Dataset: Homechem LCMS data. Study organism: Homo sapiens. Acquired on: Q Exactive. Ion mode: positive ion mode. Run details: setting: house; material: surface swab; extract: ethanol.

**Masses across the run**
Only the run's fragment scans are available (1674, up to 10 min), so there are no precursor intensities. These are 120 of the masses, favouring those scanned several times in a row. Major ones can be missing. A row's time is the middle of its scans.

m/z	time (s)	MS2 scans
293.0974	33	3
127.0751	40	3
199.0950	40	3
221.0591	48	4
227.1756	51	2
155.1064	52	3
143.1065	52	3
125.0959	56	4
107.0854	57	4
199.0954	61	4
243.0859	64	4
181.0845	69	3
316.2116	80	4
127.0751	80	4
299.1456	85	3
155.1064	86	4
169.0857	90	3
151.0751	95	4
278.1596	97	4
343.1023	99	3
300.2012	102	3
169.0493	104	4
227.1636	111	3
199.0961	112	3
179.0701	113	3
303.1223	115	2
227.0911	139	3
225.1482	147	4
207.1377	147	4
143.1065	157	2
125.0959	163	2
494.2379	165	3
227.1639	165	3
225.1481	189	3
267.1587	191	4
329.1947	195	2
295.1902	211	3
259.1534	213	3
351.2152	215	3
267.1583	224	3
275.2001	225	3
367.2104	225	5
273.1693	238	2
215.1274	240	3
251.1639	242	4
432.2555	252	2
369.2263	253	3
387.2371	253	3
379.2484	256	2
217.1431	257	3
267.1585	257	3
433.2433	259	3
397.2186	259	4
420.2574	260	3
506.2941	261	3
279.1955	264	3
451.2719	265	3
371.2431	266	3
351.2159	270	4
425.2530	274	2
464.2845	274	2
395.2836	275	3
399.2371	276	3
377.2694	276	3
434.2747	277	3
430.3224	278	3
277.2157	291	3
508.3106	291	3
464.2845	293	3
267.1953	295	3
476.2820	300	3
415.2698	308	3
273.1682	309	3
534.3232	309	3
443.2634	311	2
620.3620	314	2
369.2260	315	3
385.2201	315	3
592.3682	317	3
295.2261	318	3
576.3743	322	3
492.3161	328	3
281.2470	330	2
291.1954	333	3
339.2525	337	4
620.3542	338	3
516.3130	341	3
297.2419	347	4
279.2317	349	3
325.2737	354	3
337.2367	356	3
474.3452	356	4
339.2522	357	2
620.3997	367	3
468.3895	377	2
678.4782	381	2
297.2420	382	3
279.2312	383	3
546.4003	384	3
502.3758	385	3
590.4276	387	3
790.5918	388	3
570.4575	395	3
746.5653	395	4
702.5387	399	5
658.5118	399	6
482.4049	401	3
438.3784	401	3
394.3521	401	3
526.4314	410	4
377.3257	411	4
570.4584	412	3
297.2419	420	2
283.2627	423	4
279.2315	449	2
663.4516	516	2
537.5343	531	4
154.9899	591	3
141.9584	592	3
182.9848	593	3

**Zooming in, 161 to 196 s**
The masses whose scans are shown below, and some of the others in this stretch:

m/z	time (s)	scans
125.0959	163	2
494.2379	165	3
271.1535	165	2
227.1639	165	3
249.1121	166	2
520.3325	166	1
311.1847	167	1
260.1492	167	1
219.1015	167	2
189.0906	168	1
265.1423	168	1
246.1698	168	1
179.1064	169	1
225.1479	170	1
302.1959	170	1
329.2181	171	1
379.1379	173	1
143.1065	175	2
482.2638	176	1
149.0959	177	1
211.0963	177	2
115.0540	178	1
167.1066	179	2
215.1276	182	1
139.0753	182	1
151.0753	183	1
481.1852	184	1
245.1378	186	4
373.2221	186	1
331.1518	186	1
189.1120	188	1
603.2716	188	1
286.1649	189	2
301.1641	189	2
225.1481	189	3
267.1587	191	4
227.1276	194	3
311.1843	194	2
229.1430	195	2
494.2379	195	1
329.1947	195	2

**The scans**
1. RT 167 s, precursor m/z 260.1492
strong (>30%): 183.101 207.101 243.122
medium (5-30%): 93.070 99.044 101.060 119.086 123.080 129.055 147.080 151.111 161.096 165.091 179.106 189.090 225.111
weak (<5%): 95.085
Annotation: Ion C12H22NO5+, likely [M+NH4]+ of C12H18O5; structure open.
Ranked candidates for C12H18O5 [M+NH4]+: 0.09 O=C(O)CC1CCC2OC3CC2(CCC3O)O1; 0.04 8-hydroxy-2,7-dimethyldeca-2,4-dienedioic acid, CC(=CC=CCC(C)C(O)CC(=O)O)C(=O)O; 0.87 not listed
Fragment ions: 93.070 C7H9+; 95.085 C7H11+; 99.044 C5H7O2+; 101.060 C5H9O2+; 119.086 C9H11+; 129.055 C6H9O3+; 147.080 C10H11O+; 151.111 C10H15O+; 161.096 C11H13O+; 165.091 C10H13O2+; 179.106 C11H15O2+; 183.101 C10H15O3+ loss of C2H7NO2; 189.090 C12H13O2+; 207.101 C12H15O3+ loss of 2 H2O + NH3; 225.111 C12H17O4+ loss of H2O + NH3; 243.122 C12H19O5+ loss of NH3

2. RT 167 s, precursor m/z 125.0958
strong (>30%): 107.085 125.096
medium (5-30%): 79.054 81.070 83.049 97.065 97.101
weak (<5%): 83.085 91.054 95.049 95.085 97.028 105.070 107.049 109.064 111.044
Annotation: Ion formula C8H13O+; adduct and structure open.
Fragment ions: 79.054 C6H7+ loss of C2H6O; 81.070 C6H9+ loss of C2H4O; 83.049 C5H7O+ loss of C3H6; 83.085 C6H11+ loss of C2H2O; 91.054 C7H7+; 95.049 C6H7O+ loss of C2H6; 95.085 C7H11+ loss of CH2O; 97.065 C6H9O+ loss of C2H4; 97.101 C7H13+ loss of CO; 107.085 C8H11+ loss of H2O; 109.064 C7H9O+ loss of CH4

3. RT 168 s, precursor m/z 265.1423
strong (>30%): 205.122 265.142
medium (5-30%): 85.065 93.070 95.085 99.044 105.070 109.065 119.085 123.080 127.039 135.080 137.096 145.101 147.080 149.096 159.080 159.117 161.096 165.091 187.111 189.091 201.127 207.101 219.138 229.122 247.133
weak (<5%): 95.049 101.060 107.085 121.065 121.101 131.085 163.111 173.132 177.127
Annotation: Ion formula C15H21O4+; adduct and structure open.
Fragment ions: 85.065 C5H9O+; 93.070 C7H9+; 95.049 C6H7O+; 95.085 C7H11+; 99.044 C5H7O2+; 101.060 C5H9O2+; 105.070 C8H9+; 107.085 C8H11+; 109.065 C7H9O+; 119.085 C9H11+; 121.065 C8H9O+; 127.039 C6H7O3+; 131.085 C10H11+; 137.096 C9H13O+; 145.101 C11H13+; 147.080 C10H11O+; 149.096 C10H13O+; 159.080 C11H11O+; 159.117 C12H15+; 161.096 C11H13O+; 163.111 C11H15O+; 165.091 C10H13O2+; 173.132 C13H17+ loss of C2H4O4; 177.127 C12H17O+ loss of C3H4O3; 187.111 C13H15O+ loss of C2H6O3; 189.091 C12H13O2+ loss of C3H8O2; 201.127 C14H17O+ loss of CH2O2 + H2O; 205.122 C13H17O2+ loss of C2H4O2; 207.101 C12H15O3+ loss of C3H6O; 219.138 C14H19O2+ loss of CH2O2; 229.122 C15H17O2+ loss of 2 H2O; 247.133 C15H19O3+ loss of H2O; 265.142 C15H21O4+ (precursor)

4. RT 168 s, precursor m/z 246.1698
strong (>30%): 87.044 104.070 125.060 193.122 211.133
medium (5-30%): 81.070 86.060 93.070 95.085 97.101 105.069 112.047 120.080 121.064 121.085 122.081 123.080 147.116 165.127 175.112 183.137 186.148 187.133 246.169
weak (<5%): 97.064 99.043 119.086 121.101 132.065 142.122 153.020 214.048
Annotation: Ion formula C12H24NO4+; adduct and structure open.
Fragment ions: 81.070 C6H9+; 87.044 C4H7O2+; 93.070 C7H9+; 95.085 C7H11+; 97.064 C6H9O+; 97.101 C7H13+; 99.043 C5H7O2+; 105.069 C8H9+; 119.086 C9H11+; 121.064 C8H9O+; 125.060 C7H9O2+; 147.116 C11H15+; 165.127 C11H17O+; 175.112 C12H15O+; 183.137 C11H19O2+ loss of CH5NO2; 186.148 C10H20NO2+ loss of C2H4O2; 187.133 C10H19O3+ loss of C2H5NO; 193.122 C12H17O2+ loss of 2 H2O + NH3; 211.133 C12H19O3+ loss of H2O + NH3; 246.169 C12H24NO4+ (precursor)

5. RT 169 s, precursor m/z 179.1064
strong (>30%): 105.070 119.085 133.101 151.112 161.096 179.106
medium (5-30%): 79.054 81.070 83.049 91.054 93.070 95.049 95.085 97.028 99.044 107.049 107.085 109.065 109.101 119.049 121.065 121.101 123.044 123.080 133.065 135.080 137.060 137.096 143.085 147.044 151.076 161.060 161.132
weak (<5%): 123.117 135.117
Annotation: Ion formula C11H15O2+; adduct and structure open.
Fragment ions: 79.054 C6H7+; 81.070 C6H9+ loss of C5H6O2; 83.049 C5H7O+ loss of C6H8O; 91.054 C7H7+ loss of C4H8O2; 93.070 C7H9+ loss of C4H6O2; 95.049 C6H7O+ loss of C5H8O; 95.085 C7H11+ loss of C4H4O2; 97.028 C5H5O2+ loss of C6H10; 99.044 C5H7O2+ loss of C6H8; 105.070 C8H9+ loss of C3H6O2; 107.049 C7H7O+ loss of C4H8O; 107.085 C8H11+ loss of C3H4O2; 109.065 C7H9O+ loss of C4H6O; 109.101 C8H13+ loss of C3H2O2; 119.049 C8H7O+ loss of C3H8O; 119.085 C9H11+ loss of C2H4O2; 121.065 C8H9O+ loss of C3H6O; 123.044 C7H7O2+ loss of C4H8; 123.117 C9H15+ loss of C2O2; 133.065 C9H9O+ loss of C2H6O; 133.101 C10H13+ loss of CH2O2; 135.117 C10H15+ loss of CO2; 137.060 C8H9O2+ loss of C3H6; 137.096 C9H13O+ loss of C2H2O; 143.085 C11H11+ loss of 2 H2O; 151.076 C9H11O2+ loss of C2H4; 151.112 C10H15O+ loss of CO; 161.096 C11H13O+ loss of H2O; 179.106 C11H15O2+ (precursor)

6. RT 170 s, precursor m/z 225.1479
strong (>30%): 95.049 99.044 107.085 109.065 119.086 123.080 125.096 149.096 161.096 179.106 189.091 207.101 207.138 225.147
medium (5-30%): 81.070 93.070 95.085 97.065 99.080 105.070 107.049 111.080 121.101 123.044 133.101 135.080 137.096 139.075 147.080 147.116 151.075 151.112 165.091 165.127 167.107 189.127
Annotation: Ion formula C13H21O3+; adduct and structure open.
Fragment ions: 81.070 C6H9+; 93.070 C7H9+; 95.049 C6H7O+; 95.085 C7H11+; 97.065 C6H9O+; 99.044 C5H7O2+; 99.080 C6H11O+; 105.070 C8H9+; 107.049 C7H7O+; 107.085 C8H11+; 109.065 C7H9O+; 111.080 C7H11O+; 119.086 C9H11+; 123.044 C7H7O2+; 133.101 C10H13+ loss of C3H8O3; 137.096 C9H13O+ loss of C4H8O2; 139.075 C8H11O2+ loss of C5H10O; 147.080 C10H11O+; 147.116 C11H15+ loss of C2H6O3; 149.096 C10H13O+ loss of C3H8O2; 151.075 C9H11O2+ loss of C4H10O; 151.112 C10H15O+ loss of C3H6O2; 161.096 C11H13O+; 165.091 C10H13O2+ loss of C3H8O; 165.127 C11H17O+ loss of C2H4O2; 167.107 C10H15O2+ loss of C3H6O; 179.106 C11H15O2+ loss of C2H6O; 189.127 C13H17O+ loss of 2 H2O; 207.138 C13H19O2+ loss of H2O; 225.147 C13H21O3+ (precursor)

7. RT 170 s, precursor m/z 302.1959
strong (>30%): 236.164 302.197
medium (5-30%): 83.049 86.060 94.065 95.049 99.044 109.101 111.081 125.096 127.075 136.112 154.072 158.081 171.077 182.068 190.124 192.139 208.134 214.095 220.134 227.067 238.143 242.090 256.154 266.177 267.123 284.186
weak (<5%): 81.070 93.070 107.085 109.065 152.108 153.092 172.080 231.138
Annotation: Ion C15H28NO5+, likely [M+H]+ of C15H27NO5; structure open.
Fragment ions: 81.070 C6H9+; 83.049 C5H7O+; 86.060 C4H8NO+; 93.070 C7H9+; 94.065 C6H8N+; 95.049 C6H7O+; 99.044 C5H7O2+; 107.085 C8H11+; 109.065 C7H9O+; 109.101 C8H13+; 111.081 C7H11O+; 127.075 C7H11O2+; 136.112 C9H14N+; 158.081 C7H12NO3+; 192.139 C12H18NO+; 231.138 C15H19O2+; 236.164 C14H22NO2+; 238.143 C13H20NO3+; 256.154 C13H22NO4+ loss of C2H6O; 284.186 C15H26NO4+ loss of H2O; 302.197 C15H28NO5+ (precursor)

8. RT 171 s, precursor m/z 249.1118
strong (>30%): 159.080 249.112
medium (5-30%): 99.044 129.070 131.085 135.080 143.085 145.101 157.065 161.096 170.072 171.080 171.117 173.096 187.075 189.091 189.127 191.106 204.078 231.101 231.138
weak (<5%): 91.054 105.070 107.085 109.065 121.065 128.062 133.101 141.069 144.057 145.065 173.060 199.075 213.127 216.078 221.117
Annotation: Ion formula C14H17O4+; adduct and structure open.
Fragment ions: 91.054 C7H7+; 99.044 C5H7O2+; 105.070 C8H9+; 107.085 C8H11+; 109.065 C7H9O+; 121.065 C8H9O+; 128.062 C10H8+•; 129.070 C10H9+; 131.085 C10H11+; 133.101 C10H13+; 141.069 C11H9+; 143.085 C11H11+; 144.057 C10H8O+•; 145.065 C10H9O+; 145.101 C11H13+; 157.065 C11H9O+ loss of C3H8O3; 159.080 C11H11O+ loss of C3H6O3; 161.096 C11H13O+ loss of C3H4O3; 170.072 C12H10O+•; 171.080 C12H11O+ loss of C2H6O3; 171.117 C13H15+ loss of CH2O4; 173.060 C11H9O2+ loss of C3H8O2; 173.096 C12H13O+ loss of C2H4O3; 187.075 C12H11O2+ loss of C2H6O2; 189.091 C12H13O2+ loss of C2H4O2; 191.106 C12H15O2+ loss of C2H2O2; 199.075 C13H11O2+; 204.078 C12H12O3+•; 216.078 C13H12O3+•; 221.117 C13H17O3+ loss of CO; 231.101 C14H15O3+ loss of H2O; 249.112 C14H17O4+ (precursor)

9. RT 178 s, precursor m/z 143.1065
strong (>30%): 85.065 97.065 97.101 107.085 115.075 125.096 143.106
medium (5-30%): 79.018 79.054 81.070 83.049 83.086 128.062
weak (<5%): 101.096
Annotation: Ion C8H15O2+, likely [M+H]+ of C8H14O2; structure open.
Fragment ions: 79.054 C6H7+; 81.070 C6H9+ loss of C2H6O2; 83.049 C5H7O+ loss of C3H8O; 83.086 C6H11+ loss of C2H4O2; 85.065 C5H9O+ loss of C3H6O; 97.065 C6H9O+ loss of C2H6O; 97.101 C7H13+ loss of CH2O2; 101.096 C6H13O+ loss of C2H2O; 107.085 C8H11+ loss of 2 H2O; 115.075 C6H11O2+ loss of C2H4; 143.106 C8H15O2+ (precursor)

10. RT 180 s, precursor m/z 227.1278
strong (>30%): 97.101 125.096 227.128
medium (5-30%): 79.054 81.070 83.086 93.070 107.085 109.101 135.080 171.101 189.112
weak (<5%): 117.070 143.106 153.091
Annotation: Ion formula C12H19O4+; adduct and structure open.
Fragment ions: 79.054 C6H7+; 81.070 C6H9+; 83.086 C6H11+; 93.070 C7H9+; 97.101 C7H13+; 107.085 C8H11+; 109.101 C8H13+; 117.070 C9H9+; 143.106 C8H15O2+ loss of C4H4O2; 153.091 C9H13O2+ loss of C3H6O2; 171.101 C9H15O3+ loss of C3H4O; 189.112 C9H17O4+ loss of C3H2; 227.128 C12H19O4+ (precursor)

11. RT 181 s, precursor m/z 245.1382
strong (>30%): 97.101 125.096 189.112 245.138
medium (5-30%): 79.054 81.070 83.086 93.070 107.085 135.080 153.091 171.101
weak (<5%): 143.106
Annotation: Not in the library, but it fragments like Diethyl 2-methyl-3-oxosuccinate (CCOC(=O)C(=O)C(C)C(=O)OCC) offset by +42.0470 = +C3H6. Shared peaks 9, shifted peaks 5. So [M+H]+ of C12H20O5. Treat the relationship as a lead only.
Fragment ions: 79.054 C6H7+; 81.070 C6H9+; 83.086 C6H11+; 93.070 C7H9+; 97.101 C7H13+; 107.085 C8H11+; 153.091 C9H13O2+ loss of C3H8O3; 171.101 C9H15O3+ loss of C3H6O2; 189.112 C9H17O4+ loss of C3H4O; 245.138 C12H21O5+ (precursor)

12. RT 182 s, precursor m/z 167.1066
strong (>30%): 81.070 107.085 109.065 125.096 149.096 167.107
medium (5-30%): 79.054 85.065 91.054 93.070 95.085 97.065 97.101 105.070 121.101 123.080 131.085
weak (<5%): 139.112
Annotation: Ion formula C10H15O2+; adduct and structure open.
Fragment ions: 79.054 C6H7+ loss of C4H8O2; 81.070 C6H9+ loss of C4H6O2; 85.065 C5H9O+ loss of C5H6O; 91.054 C7H7+ loss of C3H8O2; 93.070 C7H9+ loss of C3H6O2; 95.085 C7H11+ loss of C3H4O2; 97.065 C6H9O+ loss of C4H6O; 97.101 C7H13+ loss of C3H2O2; 105.070 C8H9+ loss of C2H6O2; 107.085 C8H11+ loss of C2H4O2; 109.065 C7H9O+ loss of C3H6O; 131.085 C10H11+ loss of 2 H2O; 139.112 C9H15O+ loss of CO; 149.096 C10H13O+ loss of H2O; 167.107 C10H15O2+ (precursor)

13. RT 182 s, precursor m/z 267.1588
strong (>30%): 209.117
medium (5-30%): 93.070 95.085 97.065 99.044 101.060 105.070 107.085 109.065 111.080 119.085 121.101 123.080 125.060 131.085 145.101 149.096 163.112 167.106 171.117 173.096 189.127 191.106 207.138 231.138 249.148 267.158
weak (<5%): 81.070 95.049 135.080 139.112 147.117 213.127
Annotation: Ion formula C15H23O4+; adduct and structure open.
Fragment ions: 81.070 C6H9+; 93.070 C7H9+; 95.049 C6H7O+; 95.085 C7H11+; 97.065 C6H9O+; 99.044 C5H7O2+; 101.060 C5H9O2+; 105.070 C8H9+; 107.085 C8H11+; 109.065 C7H9O+; 111.080 C7H11O+; 119.085 C9H11+; 125.060 C7H9O2+; 131.085 C10H11+; 139.112 C9H15O+; 145.101 C11H13+; 147.117 C11H15+; 149.096 C10H13O+; 163.112 C11H15O+; 167.106 C10H15O2+; 171.117 C13H15+; 173.096 C12H13O+; 189.127 C13H17O+ loss of C2H6O3; 191.106 C12H15O2+ loss of C3H8O2; 207.138 C13H19O2+ loss of C2H4O2; 209.117 C12H17O3+ loss of C3H6O; 213.127 C15H17O+ loss of 3 H2O; 231.138 C15H19O2+ loss of 2 H2O; 249.148 C15H21O3+ loss of H2O; 267.158 C15H23O4+ (precursor)

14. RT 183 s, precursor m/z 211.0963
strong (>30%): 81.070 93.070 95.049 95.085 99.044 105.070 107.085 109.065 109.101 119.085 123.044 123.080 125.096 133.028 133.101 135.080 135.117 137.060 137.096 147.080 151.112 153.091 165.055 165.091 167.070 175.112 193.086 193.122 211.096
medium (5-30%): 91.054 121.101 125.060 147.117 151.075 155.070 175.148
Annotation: Ion formula C11H15O4+; adduct and structure open.
Fragment ions: 81.070 C6H9+; 91.054 C7H7+; 93.070 C7H9+; 95.049 C6H7O+; 95.085 C7H11+; 99.044 C5H7O2+; 105.070 C8H9+; 107.085 C8H11+; 109.065 C7H9O+; 109.101 C8H13+; 119.085 C9H11+ loss of C2H4O4; 123.044 C7H7O2+ loss of C4H8O2; 125.060 C7H9O2+ loss of C4H6O2; 133.028 C8H5O2+; 133.101 C10H13+ loss of CH2O4; 137.060 C8H9O2+ loss of C3H6O2; 137.096 C9H13O+ loss of C2H2O3; 147.080 C10H11O+ loss of CH2O2 + H2O; 151.075 C9H11O2+ loss of C2H4O2; 153.091 C9H13O2+ loss of C2H2O2; 155.070 C8H11O3+ loss of C3H4O; 165.055 C9H9O3+ loss of C2H6O; 165.091 C10H13O2+ loss of CH2O2; 167.070 C9H11O3+ loss of C2H4O; 193.086 C11H13O3+ loss of H2O; 211.096 C11H15O4+ (precursor)

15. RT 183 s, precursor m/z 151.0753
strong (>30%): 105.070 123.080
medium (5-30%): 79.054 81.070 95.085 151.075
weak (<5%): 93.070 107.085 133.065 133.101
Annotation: Ion formula C9H11O2+; adduct and structure open.
Fragment ions: 79.054 C6H7+ loss of C3H4O2; 81.070 C6H9+ loss of C3H2O2; 93.070 C7H9+ loss of C2H2O2; 95.085 C7H11+ loss of C2O2; 105.070 C8H9+ loss of CH2O2; 107.085 C8H11+ loss of CO2; 133.065 C9H9O+ loss of H2O; 151.075 C9H11O2+ (precursor)

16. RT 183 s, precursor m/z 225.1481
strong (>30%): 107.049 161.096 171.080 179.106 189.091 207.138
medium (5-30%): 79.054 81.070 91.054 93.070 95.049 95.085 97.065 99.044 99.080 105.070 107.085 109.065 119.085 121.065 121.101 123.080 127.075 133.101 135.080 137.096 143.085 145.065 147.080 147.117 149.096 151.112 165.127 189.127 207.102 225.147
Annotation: Ion C13H21O3+, likely [M+H]+ of C13H20O3; structure open.
Fragment ions: 79.054 C6H7+; 81.070 C6H9+; 91.054 C7H7+; 93.070 C7H9+; 95.049 C6H7O+; 95.085 C7H11+; 97.065 C6H9O+; 99.044 C5H7O2+; 99.080 C6H11O+; 105.070 C8H9+; 107.049 C7H7O+; 107.085 C8H11+; 109.065 C7H9O+; 119.085 C9H11+; 121.065 C8H9O+; 127.075 C7H11O2+ loss of C6H10O; 133.101 C10H13+ loss of C3H8O3; 137.096 C9H13O+ loss of C4H8O2; 143.085 C11H11+; 145.065 C10H9O+; 147.080 C10H11O+; 147.117 C11H15+ loss of C2H6O3; 149.096 C10H13O+ loss of C3H8O2; 151.112 C10H15O+ loss of C3H6O2; 161.096 C11H13O+; 165.127 C11H17O+ loss of C2H4O2; 179.106 C11H15O2+ loss of C2H6O; 189.127 C13H17O+ loss of 2 H2O; 207.138 C13H19O2+ loss of H2O; 225.147 C13H21O3+ (precursor)

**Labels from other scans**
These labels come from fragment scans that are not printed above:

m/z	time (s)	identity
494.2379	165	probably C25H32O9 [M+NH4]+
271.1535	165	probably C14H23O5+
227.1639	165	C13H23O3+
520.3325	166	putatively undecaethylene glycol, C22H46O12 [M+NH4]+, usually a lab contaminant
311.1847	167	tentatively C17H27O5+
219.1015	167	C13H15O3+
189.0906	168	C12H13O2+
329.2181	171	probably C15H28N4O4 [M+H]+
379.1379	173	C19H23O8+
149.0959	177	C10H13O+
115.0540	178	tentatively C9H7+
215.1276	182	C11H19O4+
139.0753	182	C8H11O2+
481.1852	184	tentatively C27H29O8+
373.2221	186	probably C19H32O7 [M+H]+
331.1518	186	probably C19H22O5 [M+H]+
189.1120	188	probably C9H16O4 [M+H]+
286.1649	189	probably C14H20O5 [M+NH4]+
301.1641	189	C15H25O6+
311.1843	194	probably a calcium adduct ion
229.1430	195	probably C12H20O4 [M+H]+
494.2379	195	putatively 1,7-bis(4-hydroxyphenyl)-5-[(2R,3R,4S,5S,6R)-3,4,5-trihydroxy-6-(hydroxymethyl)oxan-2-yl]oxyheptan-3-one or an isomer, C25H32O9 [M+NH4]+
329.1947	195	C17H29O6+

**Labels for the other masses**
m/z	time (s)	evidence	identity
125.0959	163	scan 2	C8H13O+
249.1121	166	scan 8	C14H17O4+
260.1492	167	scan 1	probably C12H18O5 [M+NH4]+
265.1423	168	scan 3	C15H21O4+
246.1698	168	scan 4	C12H24NO4+
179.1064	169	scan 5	C11H15O2+
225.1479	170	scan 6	C13H21O3+
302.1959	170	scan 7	probably C15H27NO5 [M+H]+
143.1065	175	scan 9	probably C8H14O2 [M+H]+
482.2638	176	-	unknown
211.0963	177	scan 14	C11H15O4+
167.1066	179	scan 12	C10H15O2+
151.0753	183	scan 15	C9H11O2+
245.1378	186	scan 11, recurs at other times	probably C12H20O5 [M+H]+ (perhaps background, or a peak's tail)
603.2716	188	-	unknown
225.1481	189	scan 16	probably C13H20O3 [M+H]+
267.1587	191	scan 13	C15H23O4+
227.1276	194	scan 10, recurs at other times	C12H19O4+ (perhaps background, or a peak's tail)